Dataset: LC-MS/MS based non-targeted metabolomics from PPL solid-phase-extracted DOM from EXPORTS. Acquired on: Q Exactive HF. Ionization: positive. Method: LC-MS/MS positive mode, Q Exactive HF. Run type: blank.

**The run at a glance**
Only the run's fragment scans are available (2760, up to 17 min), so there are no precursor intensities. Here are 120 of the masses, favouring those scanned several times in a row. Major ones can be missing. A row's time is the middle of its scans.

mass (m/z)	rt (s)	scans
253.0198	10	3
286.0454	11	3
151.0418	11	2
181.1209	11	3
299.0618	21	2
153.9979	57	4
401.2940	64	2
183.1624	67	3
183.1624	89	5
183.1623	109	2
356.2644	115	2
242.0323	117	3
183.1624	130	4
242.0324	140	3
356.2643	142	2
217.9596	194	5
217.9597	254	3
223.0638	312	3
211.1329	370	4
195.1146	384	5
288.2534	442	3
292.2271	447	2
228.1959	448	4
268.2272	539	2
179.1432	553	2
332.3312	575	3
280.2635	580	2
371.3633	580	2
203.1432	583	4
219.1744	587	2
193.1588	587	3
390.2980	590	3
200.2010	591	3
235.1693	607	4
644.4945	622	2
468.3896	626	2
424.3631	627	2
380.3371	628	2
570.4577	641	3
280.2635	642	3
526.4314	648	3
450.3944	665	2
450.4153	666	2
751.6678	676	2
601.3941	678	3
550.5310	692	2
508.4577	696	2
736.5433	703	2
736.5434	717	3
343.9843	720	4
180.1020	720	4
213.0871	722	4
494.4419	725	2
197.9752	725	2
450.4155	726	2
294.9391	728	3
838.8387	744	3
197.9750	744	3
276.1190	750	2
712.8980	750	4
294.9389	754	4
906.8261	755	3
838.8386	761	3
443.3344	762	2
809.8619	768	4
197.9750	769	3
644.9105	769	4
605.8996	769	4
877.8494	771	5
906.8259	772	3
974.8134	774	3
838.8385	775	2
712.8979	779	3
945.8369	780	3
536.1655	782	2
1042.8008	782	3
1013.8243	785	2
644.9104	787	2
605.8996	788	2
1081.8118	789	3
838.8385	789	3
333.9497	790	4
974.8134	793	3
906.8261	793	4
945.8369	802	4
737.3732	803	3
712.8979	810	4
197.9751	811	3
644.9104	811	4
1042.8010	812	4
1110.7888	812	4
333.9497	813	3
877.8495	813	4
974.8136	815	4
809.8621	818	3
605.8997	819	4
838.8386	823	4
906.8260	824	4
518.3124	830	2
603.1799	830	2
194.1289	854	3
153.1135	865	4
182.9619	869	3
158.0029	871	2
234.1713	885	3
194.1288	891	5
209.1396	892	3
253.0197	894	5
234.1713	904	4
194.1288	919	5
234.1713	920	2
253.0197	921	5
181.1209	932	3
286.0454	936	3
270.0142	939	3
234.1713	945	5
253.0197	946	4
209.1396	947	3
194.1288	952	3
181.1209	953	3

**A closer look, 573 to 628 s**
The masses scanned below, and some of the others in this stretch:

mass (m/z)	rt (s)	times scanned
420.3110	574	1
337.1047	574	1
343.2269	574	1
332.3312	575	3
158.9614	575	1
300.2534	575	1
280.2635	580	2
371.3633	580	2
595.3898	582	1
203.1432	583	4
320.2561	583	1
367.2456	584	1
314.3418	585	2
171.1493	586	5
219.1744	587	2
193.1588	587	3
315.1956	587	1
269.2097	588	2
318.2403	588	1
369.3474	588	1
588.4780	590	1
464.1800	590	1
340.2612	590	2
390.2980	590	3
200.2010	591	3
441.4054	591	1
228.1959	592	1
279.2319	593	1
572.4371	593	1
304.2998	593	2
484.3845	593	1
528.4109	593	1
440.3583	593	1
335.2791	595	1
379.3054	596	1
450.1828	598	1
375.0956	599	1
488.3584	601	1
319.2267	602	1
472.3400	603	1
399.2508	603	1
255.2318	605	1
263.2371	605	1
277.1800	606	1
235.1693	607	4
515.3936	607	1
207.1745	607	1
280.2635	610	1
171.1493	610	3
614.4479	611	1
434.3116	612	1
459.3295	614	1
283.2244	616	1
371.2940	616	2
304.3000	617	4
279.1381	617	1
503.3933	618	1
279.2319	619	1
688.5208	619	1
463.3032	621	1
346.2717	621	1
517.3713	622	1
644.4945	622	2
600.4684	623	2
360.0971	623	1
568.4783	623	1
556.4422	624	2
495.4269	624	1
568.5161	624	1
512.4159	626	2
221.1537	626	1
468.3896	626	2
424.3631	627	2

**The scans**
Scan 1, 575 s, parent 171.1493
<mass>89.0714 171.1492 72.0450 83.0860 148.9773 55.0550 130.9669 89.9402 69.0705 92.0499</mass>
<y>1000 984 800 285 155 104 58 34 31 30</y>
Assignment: Ion C9H19N2O+, likely [M+H]+ of C9H18N2O; structure open.
Peaks: 55.0550 = C4H7+ | 72.0450 = C3H6NO+ (C6H13N lost) | 83.0860 = C6H11+ (C3H8N2O lost) | 89.0714 = C3H9N2O+ (C6H10 lost) | 171.1492 = C9H19N2O+ precursor
Ranked candidates for C9H18N2O [M+H]+: 3-Cyclohexyl-1,1-dimethylurea, CN(C)C(=O)NC1CCCCC1 0.14 | none of these 0.86

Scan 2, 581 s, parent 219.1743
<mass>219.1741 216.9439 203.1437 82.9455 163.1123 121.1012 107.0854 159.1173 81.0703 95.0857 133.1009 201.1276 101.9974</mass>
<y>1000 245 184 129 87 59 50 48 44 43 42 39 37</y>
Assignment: Ion C15H23O+, likely [M+H]+ of C15H22O; structure open.
Peaks: 81.0703 = C6H9+ | 95.0857 = C7H11+ | 107.0854 = C8H11+ | 121.1012 = C9H13+ (C6H10O lost) | 133.1009 = C10H13+ (C5H10O lost) | 159.1173 = C12H15+ (C3H8O lost) | 163.1123 = C11H15O+ (C4H8 lost) | 203.1437 = C14H19O+ (CH4 lost) | 219.1741 = C15H23O+ precursor
Ranked candidates for C15H22O [M+H]+: Nootkatone, C=C(C)C1CCC2=CC(=O)CC(C)C2(C)C1 0.29 | 2,2,7,7-tetramethyltricyclo[6.2.1.01,6]undec-5-en-4-one, CC1(C)C2=CC(=O)CC(C)(C)C23CCC1C3 0.04 | none of these 0.67

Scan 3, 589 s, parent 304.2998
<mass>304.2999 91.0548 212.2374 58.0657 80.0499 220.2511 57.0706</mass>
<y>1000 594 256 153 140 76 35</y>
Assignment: Tentatively Benzododecinium, CCCCCCCCCCCC[N+](C)(C)Cc1ccccc1 or a related isomer (C21H38N, [M]+).
Peaks: 57.0706 = C4H9+ | 58.0657 = C3H8N+ | 80.0499 = C5H6N+ | 91.0548 = C7H7+ | 212.2374 = C14H30N+ (C7H8 lost) | 304.2999 = C21H38N+ precursor

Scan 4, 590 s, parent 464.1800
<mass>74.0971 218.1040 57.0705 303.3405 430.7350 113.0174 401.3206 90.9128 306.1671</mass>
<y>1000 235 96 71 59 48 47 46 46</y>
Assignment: Fragments with one fitting formula: 74.0971 C4H12N+, 57.0705 C4H9+.

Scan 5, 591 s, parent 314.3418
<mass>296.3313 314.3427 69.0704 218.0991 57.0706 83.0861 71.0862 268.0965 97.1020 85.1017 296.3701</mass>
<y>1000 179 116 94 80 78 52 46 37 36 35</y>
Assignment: A weak lead: SPB 20:0;O, C20H43NO, [M+H]+.
Peaks: 57.0706 = C4H9+ | 69.0704 = C5H9+ | 71.0862 = C5H11+ | 83.0861 = C6H11+ | 296.3313 = C20H42N+ (H2O lost) | 314.3427 = C20H44NO+ precursor

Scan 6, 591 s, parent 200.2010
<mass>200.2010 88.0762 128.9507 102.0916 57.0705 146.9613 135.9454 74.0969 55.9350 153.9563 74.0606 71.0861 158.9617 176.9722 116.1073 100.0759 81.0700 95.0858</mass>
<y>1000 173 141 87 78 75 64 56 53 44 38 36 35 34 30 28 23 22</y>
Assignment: Tentatively Dodecanamide, CCCCCCCCCCCC(N)=O or a related isomer (C12H25NO, [M+H]+).
Peaks: 57.0705 = C4H9+ | 71.0861 = C5H11+ | 74.0606 = C3H8NO+ | 74.0969 = C4H12N+ | 81.0700 = C6H9+ | 88.0762 = C4H10NO+ | 95.0858 = C7H11+ | 100.0759 = C5H10NO+ | 102.0916 = C5H12NO+ (C7H14 lost) | 116.1073 = C6H14NO+ (C6H12 lost) | 200.2010 = C12H26NO+ precursor

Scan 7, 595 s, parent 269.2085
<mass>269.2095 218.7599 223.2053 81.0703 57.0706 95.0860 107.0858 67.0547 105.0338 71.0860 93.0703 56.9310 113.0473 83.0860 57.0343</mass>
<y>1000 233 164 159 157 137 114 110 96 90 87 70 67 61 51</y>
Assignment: The ion is C14H30NaO3+. Class: Organooxygen compounds. Another ion of the same compound would help confirm this.
Peaks: 57.0343 = C3H5O+ | 57.0706 = C4H9+ | 67.0547 = C5H7+ | 71.0860 = C5H11+ | 81.0703 = C6H9+ | 83.0860 = C6H11+ | 93.0703 = C7H9+ | 95.0860 = C7H11+ | 107.0858 = C8H11+ | 269.2095 = C14H30NaO3+ precursor

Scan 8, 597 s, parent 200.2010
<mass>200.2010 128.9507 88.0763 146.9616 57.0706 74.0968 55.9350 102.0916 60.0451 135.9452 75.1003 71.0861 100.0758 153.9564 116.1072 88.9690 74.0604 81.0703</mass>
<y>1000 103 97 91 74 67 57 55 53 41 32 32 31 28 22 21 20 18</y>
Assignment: The ion is C12H26NO+.

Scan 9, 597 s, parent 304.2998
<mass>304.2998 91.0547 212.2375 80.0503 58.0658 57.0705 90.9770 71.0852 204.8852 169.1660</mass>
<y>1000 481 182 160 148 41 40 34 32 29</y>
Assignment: Tentatively Benzododecinium, CCCCCCCCCCCC[N+](C)(C)Cc1ccccc1 or a related isomer (C21H38N, [M]+).
Peaks: 57.0705 = C4H9+ | 58.0658 = C3H8N+ | 71.0852 = C5H11+ | 80.0503 = C5H6N+ | 91.0547 = C7H7+ | 212.2375 = C14H30N+ (C7H8 lost) | 304.2998 = C21H38N+ precursor

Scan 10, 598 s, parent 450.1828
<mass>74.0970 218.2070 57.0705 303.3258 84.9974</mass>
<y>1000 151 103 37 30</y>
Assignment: Fragments with one fitting formula: 74.0970 C4H12N+, 57.0705 C4H9+.

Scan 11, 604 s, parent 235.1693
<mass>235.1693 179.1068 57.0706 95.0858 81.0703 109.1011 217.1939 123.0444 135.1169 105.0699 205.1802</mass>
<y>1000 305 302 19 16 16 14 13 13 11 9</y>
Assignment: [M+H]+ of C15H22O2, probably 3,5-Ditert-butyl-4-hydroxybenzaldehyde, CC(C)(C)c1cc(C=O)cc(C(C)(C)C)c1O.
Peaks: 57.0706 = C4H9+ (piece *C(C)(C)C) | 81.0703 = C6H9+ | 95.0858 = C7H11+ | 109.1011 = C8H13+ | 123.0444 = C7H7O2+ | 135.1169 = C10H15+ | 179.1068 = C11H15O2+ (piece *c1cc(C=O)cc(C(C)(C)C)c1O) | 235.1693 = C15H23O2+ precursor
Ranked candidates for C15H22O2 [M+H]+: 3,5-Ditert-butyl-4-hydroxybenzaldehyde, CC(C)(C)c1cc(C=O)cc(C(C)(C)C)c1O 0.87 | 3,5-Di-tert-butylsalicylaldehyde, CC(C)(C)c1cc(C=O)c(O)c(C(C)(C)C)c1 0.06 | none of these 0.07

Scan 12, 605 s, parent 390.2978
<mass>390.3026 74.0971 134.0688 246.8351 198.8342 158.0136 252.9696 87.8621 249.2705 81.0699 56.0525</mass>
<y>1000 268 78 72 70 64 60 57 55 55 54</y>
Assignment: Fragments with one fitting formula: 81.0699 C6H9+, 74.0971 C4H12N+.

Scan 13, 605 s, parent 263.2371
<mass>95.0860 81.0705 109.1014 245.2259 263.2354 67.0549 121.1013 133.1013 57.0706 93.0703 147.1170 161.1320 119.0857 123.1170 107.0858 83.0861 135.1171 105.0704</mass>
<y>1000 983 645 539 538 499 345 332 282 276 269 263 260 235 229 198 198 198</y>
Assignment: Ranked ion formulas (unconfirmed): C18H31O+, score 0.97. Under C18H31O+: fragment formulas: 161.1320 C12H17+, 147.1170 C11H15+, 135.1171 C10H15+, 133.1013 C10H13+, 123.1170 C9H15+, 121.1013 C9H13+, 119.0857 C9H11+, 109.1014 C8H13+, 107.0858 C8H11+, 105.0704 C8H9+, 95.0860 C7H11+, 93.0703 C7H9+, 83.0861 C6H11+, 81.0705 C6H9+, 67.0549 C5H7+, 57.0706 C4H9+.

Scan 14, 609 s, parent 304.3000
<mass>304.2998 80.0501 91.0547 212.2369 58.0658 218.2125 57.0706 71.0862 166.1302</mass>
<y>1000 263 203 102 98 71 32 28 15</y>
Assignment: Tentatively Benzododecinium, CCCCCCCCCCCC[N+](C)(C)Cc1ccccc1 or a related isomer (C21H38N, [M]+).
Peaks: 57.0706 = C4H9+ | 58.0658 = C3H8N+ | 71.0862 = C5H11+ | 80.0501 = C5H6N+ | 91.0547 = C7H7+ | 304.2998 = C21H38N+ precursor

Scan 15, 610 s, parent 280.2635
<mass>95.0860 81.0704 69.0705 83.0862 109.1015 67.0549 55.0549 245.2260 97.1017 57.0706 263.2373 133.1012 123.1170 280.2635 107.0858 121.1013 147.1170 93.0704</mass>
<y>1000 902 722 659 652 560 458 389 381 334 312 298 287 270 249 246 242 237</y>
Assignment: A weak lead: FA 18:2 amide, C18H33NO, [M+H]+.
Peaks: 55.0549 = C4H7+ | 57.0706 = C4H9+ | 67.0549 = C5H7+ | 69.0705 = C5H9+ | 81.0704 = C6H9+ | 83.0862 = C6H11+ | 93.0704 = C7H9+ | 95.0860 = C7H11+ | 97.1017 = C7H13+ | 107.0858 = C8H11+ | 109.1015 = C8H13+ | 121.1013 = C9H13+ | 123.1170 = C9H15+ | 133.1012 = C10H13+ | 147.1170 = C11H15+ | 263.2373 = C18H31O+ (NH3 lost) | 280.2635 = C18H34NO+ precursor

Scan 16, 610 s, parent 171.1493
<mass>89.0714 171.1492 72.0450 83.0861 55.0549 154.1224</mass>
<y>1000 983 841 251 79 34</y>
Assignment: Ion C9H19N2O+, likely [M+H]+ of C9H18N2O; structure open.
Peaks: 55.0549 = C4H7+ | 72.0450 = C3H6NO+ (C6H13N lost) | 83.0861 = C6H11+ (C3H8N2O lost) | 89.0714 = C3H9N2O+ (C6H10 lost) | 171.1492 = C9H19N2O+ precursor
Ranked candidates for C9H18N2O [M+H]+: 3-Cyclohexyl-1,1-dimethylurea, CN(C)C(=O)NC1CCCCC1 0.14 | none of these 0.86

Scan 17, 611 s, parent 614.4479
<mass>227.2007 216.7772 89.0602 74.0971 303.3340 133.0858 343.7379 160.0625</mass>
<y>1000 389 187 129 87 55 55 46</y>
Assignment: Tentatively CCCCCCCCCCCC(=O)OCCOCCOCCOCCOCCOCCOCCOCCOCCO or a related isomer (C30H60O11, [M+NH4]+). Class: Fatty Acyls.
Peaks: 89.0602 = C4H9O2+ | 133.0858 = C6H13O3+ | 227.2007 = C14H27O2+

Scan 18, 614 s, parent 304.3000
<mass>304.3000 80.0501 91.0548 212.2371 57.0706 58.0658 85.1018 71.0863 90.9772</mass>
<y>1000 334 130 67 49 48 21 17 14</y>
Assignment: [M]+ of C21H38N; probably Benzododecinium, CCCCCCCCCCCC[N+](C)(C)Cc1ccccc1 or a near isomer.
Peaks: 57.0706 = C4H9+ | 58.0658 = C3H8N+ | 71.0863 = C5H11+ | 80.0501 = C5H6N+ | 85.1018 = C6H13+ | 91.0548 = C7H7+ | 212.2371 = C14H30N+ (C7H8 lost) | 304.3000 = C21H38N+ precursor

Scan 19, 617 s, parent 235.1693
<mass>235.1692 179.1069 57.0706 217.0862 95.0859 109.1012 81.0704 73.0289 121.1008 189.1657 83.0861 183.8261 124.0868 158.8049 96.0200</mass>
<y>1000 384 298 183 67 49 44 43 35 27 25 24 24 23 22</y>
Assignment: Tentatively 3,5-Ditert-butyl-4-hydroxybenzaldehyde, CC(C)(C)c1cc(C=O)cc(C(C)(C)C)c1O (C15H22O2, [M+H]+).
Peaks: 57.0706 = C4H9+ | 73.0289 = C3H5O2+ | 81.0704 = C6H9+ | 83.0861 = C6H11+ | 95.0859 = C7H11+ | 109.1012 = C8H13+ | 121.1008 = C9H13+ | 179.1069 = C11H15O2+ (C4H8 lost) | 235.1692 = C15H23O2+ precursor
Ranked candidates for C15H22O2 [M+H]+: 3,5-Ditert-butyl-4-hydroxybenzaldehyde, CC(C)(C)c1cc(C=O)cc(C(C)(C)C)c1O 0.62 | 3,5-Di-tert-butylsalicylaldehyde, CC(C)(C)c1cc(C=O)c(O)c(C(C)(C)C)c1 0.09 | none of these 0.29

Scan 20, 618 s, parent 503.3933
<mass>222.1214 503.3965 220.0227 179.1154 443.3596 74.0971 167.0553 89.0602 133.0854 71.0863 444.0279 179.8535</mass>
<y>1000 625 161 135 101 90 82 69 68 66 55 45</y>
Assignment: Fragments with one fitting formula: 89.0602 C4H9O2+, 74.0971 C4H12N+.

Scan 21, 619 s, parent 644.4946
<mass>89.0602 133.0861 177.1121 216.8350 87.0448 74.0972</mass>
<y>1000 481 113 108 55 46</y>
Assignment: Ion C32H70NO11+, likely [M+NH4]+ of C32H66O11; structure open. Class: Organooxygen compounds.
Peaks: 87.0448 = C4H7O2+ | 89.0602 = C4H9O2+ | 133.0861 = C6H13O3+ | 177.1121 = C8H17O4+
Ranked candidates for C32H66O11 [M+NH4]+: CCCCCCCCCCCCOCCOCCOCCOCCOCCOCCOCCOCCOCCOCCO 0.37 | CC(C)CC(C)CC(CC(C)C)OCCOCCOCCOCCOCCOCCOCCOCCOCCOCCO 0.06 | CCCCCCCCCCC(C)OCCOCCOCCOCCOCCOCCOCCOCCOCCOCCO (in silico) 0.04 | none of these 0.53

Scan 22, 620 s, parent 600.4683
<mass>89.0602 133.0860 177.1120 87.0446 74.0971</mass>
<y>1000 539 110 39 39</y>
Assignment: [M+NH4]+ of C30H62O10; probably Polidocanol, CCCCCCCCCCCCOCCOCCOCCOCCOCCOCCOCCOCCOCCO or a near isomer. Class: Organooxygen compounds.
Peaks: 89.0602 = C4H9O2+ | 133.0860 = C6H13O3+ | 177.1120 = C8H17O4+

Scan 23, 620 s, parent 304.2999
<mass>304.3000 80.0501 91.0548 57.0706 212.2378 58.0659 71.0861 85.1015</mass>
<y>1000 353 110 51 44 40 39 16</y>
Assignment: [M]+ of C21H38N; probably Benzododecinium, CCCCCCCCCCCC[N+](C)(C)Cc1ccccc1 or a near isomer.
Peaks: 57.0706 = C4H9+ | 58.0659 = C3H8N+ | 71.0861 = C5H11+ | 80.0501 = C5H6N+ | 85.1015 = C6H13+ | 91.0548 = C7H7+ | 212.2378 = C14H30N+ (C7H8 lost) | 304.3000 = C21H38N+ precursor

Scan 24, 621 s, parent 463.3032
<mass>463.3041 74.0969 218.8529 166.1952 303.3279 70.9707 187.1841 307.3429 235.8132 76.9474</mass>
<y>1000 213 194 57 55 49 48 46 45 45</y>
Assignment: The ion is C25H44NaO6+. Another ion of the same compound would help confirm this.

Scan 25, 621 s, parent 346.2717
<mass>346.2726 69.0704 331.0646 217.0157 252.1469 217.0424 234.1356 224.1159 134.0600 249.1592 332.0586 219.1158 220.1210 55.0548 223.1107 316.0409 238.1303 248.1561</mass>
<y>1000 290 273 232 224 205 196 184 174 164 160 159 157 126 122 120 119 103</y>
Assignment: The ion is C20H37NNaO2+. Another ion of the same compound would help confirm this.

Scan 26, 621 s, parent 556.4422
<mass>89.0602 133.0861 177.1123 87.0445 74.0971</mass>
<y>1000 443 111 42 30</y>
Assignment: [M+NH4]+ of C28H58O9; probably Octaethylene glycol monododecyl ether, CCCCCCCCCCCCOCCOCCOCCOCCOCCOCCOCCOCCO or a near isomer. Class: Organooxygen compounds.
Peaks: 87.0445 = C4H7O2+ | 89.0602 = C4H9O2+ | 133.0861 = C6H13O3+ | 177.1123 = C8H17O4+

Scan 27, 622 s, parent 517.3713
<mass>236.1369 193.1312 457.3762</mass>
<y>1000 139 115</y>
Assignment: The ion is C26H54NaO8+. Another ion of the same compound would help confirm this.

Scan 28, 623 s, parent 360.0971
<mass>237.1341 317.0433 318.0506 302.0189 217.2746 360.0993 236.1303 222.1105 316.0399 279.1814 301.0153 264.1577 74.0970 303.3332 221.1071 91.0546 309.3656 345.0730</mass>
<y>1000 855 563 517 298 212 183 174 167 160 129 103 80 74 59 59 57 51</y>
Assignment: Mass differences fit C3H6 to 318.0506. Fragments with one fitting formula: 91.0546 C7H7+, 74.0970 C4H12N+.

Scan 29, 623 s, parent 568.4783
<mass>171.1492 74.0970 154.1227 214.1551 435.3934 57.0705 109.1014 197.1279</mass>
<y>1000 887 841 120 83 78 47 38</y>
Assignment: Fragments with one fitting formula: 171.1492 C9H19N2O+, 154.1227 C9H16NO+, 74.0970 C4H12N+, 57.0705 C4H9+.

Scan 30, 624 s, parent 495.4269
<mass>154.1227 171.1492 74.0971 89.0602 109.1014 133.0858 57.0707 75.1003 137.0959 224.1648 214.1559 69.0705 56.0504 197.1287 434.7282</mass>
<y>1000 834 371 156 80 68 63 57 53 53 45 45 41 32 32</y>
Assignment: Tentative composition C28H55N4O3+.
Peaks: 56.0504 = C3H6N+ | 57.0707 = C4H9+ | 69.0705 = C5H9+ | 74.0971 = C4H12N+ | 109.1014 = C8H13+ | 137.0959 = C9H13O+ | 154.1227 = C9H16NO+ | 171.1492 = C9H19N2O+ | 214.1559 = C10H20N3O2+ | 224.1648 = C13H22NO2+

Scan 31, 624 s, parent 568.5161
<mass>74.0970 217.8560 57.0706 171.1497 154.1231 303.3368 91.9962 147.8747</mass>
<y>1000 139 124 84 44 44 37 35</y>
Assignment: Fragments with one fitting formula: 171.1497 C9H19N2O+, 74.0970 C4H12N+.

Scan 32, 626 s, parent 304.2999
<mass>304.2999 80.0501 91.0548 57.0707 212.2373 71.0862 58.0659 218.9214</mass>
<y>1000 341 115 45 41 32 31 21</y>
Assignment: Tentatively Benzododecinium, CCCCCCCCCCCC[N+](C)(C)Cc1ccccc1 or a related isomer (C21H38N, [M]+).
Peaks: 57.0707 = C4H9+ | 58.0659 = C3H8N+ | 71.0862 = C5H11+ | 80.0501 = C5H6N+ | 91.0548 = C7H7+ | 212.2373 = C14H30N+ (C7H8 lost) | 304.2999 = C21H38N+ precursor

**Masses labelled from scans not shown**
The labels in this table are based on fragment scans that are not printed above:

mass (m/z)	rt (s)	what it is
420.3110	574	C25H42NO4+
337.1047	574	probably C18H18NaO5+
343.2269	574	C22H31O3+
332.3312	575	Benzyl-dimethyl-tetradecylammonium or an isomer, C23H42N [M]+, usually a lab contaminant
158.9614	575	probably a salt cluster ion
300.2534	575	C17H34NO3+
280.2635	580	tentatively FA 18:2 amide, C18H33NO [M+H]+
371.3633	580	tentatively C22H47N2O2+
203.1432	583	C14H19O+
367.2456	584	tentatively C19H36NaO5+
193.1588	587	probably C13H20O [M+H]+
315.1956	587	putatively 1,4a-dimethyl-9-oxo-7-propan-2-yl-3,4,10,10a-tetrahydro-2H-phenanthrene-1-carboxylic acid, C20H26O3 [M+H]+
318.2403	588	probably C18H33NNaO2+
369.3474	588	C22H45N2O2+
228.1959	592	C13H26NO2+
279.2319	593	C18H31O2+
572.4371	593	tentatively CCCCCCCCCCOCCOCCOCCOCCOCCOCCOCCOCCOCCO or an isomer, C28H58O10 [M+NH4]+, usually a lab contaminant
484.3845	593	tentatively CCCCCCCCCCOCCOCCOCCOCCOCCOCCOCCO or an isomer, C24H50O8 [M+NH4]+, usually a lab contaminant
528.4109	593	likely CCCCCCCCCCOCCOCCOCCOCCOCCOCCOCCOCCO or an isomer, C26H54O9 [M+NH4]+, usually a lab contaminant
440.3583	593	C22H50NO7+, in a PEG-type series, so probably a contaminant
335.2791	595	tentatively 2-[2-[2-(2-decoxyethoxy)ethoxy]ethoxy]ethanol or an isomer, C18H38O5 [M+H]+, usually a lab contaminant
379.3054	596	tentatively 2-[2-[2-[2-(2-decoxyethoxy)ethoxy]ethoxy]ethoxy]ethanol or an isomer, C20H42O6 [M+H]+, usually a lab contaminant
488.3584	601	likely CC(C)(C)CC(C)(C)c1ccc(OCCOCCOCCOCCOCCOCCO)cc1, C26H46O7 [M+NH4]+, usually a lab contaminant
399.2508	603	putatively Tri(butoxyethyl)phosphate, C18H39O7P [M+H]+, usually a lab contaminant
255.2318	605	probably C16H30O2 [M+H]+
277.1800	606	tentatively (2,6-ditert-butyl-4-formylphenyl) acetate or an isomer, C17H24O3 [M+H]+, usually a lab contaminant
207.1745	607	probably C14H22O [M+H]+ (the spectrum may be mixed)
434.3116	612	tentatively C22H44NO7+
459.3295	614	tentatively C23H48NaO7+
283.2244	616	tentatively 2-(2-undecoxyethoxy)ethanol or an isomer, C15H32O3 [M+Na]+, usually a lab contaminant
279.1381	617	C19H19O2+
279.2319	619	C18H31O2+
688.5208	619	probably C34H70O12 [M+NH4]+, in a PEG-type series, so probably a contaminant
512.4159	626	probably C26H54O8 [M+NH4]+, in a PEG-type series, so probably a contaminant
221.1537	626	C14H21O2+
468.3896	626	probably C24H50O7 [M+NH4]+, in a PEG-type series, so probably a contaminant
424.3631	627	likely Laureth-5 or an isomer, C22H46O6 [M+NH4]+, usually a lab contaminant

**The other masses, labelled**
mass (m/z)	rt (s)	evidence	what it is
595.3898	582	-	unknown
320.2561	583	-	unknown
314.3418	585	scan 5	tentatively SPB 20:0;O, C20H43NO [M+H]+
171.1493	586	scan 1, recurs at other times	probably C9H18N2O [M+H]+ (perhaps background, or a peak's tail)
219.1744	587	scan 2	probably C15H22O [M+H]+
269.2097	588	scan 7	probably C14H30NaO3+
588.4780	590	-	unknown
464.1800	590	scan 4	unknown
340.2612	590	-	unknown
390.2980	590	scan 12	unknown
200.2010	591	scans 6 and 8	tentatively Dodecanamide or an isomer, C12H25NO [M+H]+, usually a lab contaminant
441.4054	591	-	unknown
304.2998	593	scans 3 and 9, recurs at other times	tentatively Benzododecinium or an isomer, C21H38N [M]+, usually a lab contaminant (perhaps background, or a peak's tail)
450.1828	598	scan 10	unknown
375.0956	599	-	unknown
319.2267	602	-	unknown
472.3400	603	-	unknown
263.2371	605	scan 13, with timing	probably [M+H-NH3]+ of the molecule that gives 280.2635 (tentatively FA 18:2 amide)
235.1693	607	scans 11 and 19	likely 3,5-Ditert-butyl-4-hydroxybenzaldehyde, C15H22O2 [M+H]+, usually a lab contaminant
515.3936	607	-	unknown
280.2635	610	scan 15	tentatively FA 18:2 amide, C18H33NO [M+H]+
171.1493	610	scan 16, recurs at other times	probably C9H18N2O [M+H]+ (perhaps background, or a peak's tail)
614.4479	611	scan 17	tentatively CCCCCCCCCCCC(=O)OCCOCCOCCOCCOCCOCCOCCOCCOCCO or an isomer, C30H60O11 [M+NH4]+, usually a lab contaminant
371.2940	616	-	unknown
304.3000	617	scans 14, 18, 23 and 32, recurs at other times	likely Benzododecinium or an isomer, C21H38N [M]+, usually a lab contaminant (perhaps background, or a peak's tail)
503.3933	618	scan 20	unknown
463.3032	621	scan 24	probably C25H44NaO6+
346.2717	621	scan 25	probably C20H37NNaO2+
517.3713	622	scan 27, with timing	probably [M+Na]+ of the molecule that gives 512.4159 (C26H54O8), in a PEG-type series, so probably a contaminant
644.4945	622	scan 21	probably C32H66O11 [M+NH4]+, in a PEG-type series, so probably a contaminant
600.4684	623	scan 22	likely Polidocanol or an isomer, C30H62O10 [M+NH4]+, usually a lab contaminant
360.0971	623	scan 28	unknown
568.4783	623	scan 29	unknown
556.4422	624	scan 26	likely Octaethylene glycol monododecyl ether or an isomer, C28H58O9 [M+NH4]+, usually a lab contaminant
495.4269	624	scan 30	tentatively C28H55N4O3+
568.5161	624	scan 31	unknown

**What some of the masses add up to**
- At 610 s, 2 masses probably come from one molecule, tentatively FA 18:2 amide (C18H33NO): 280.2635 [M+H]+ and 263.2371 [M+H-NH3]+.
- At 626 s, 2 masses probably come from one molecule, C26H54O8, in a PEG-type series, so probably a contaminant: 512.4159 [M+NH4]+ and 517.3713 [M+Na]+.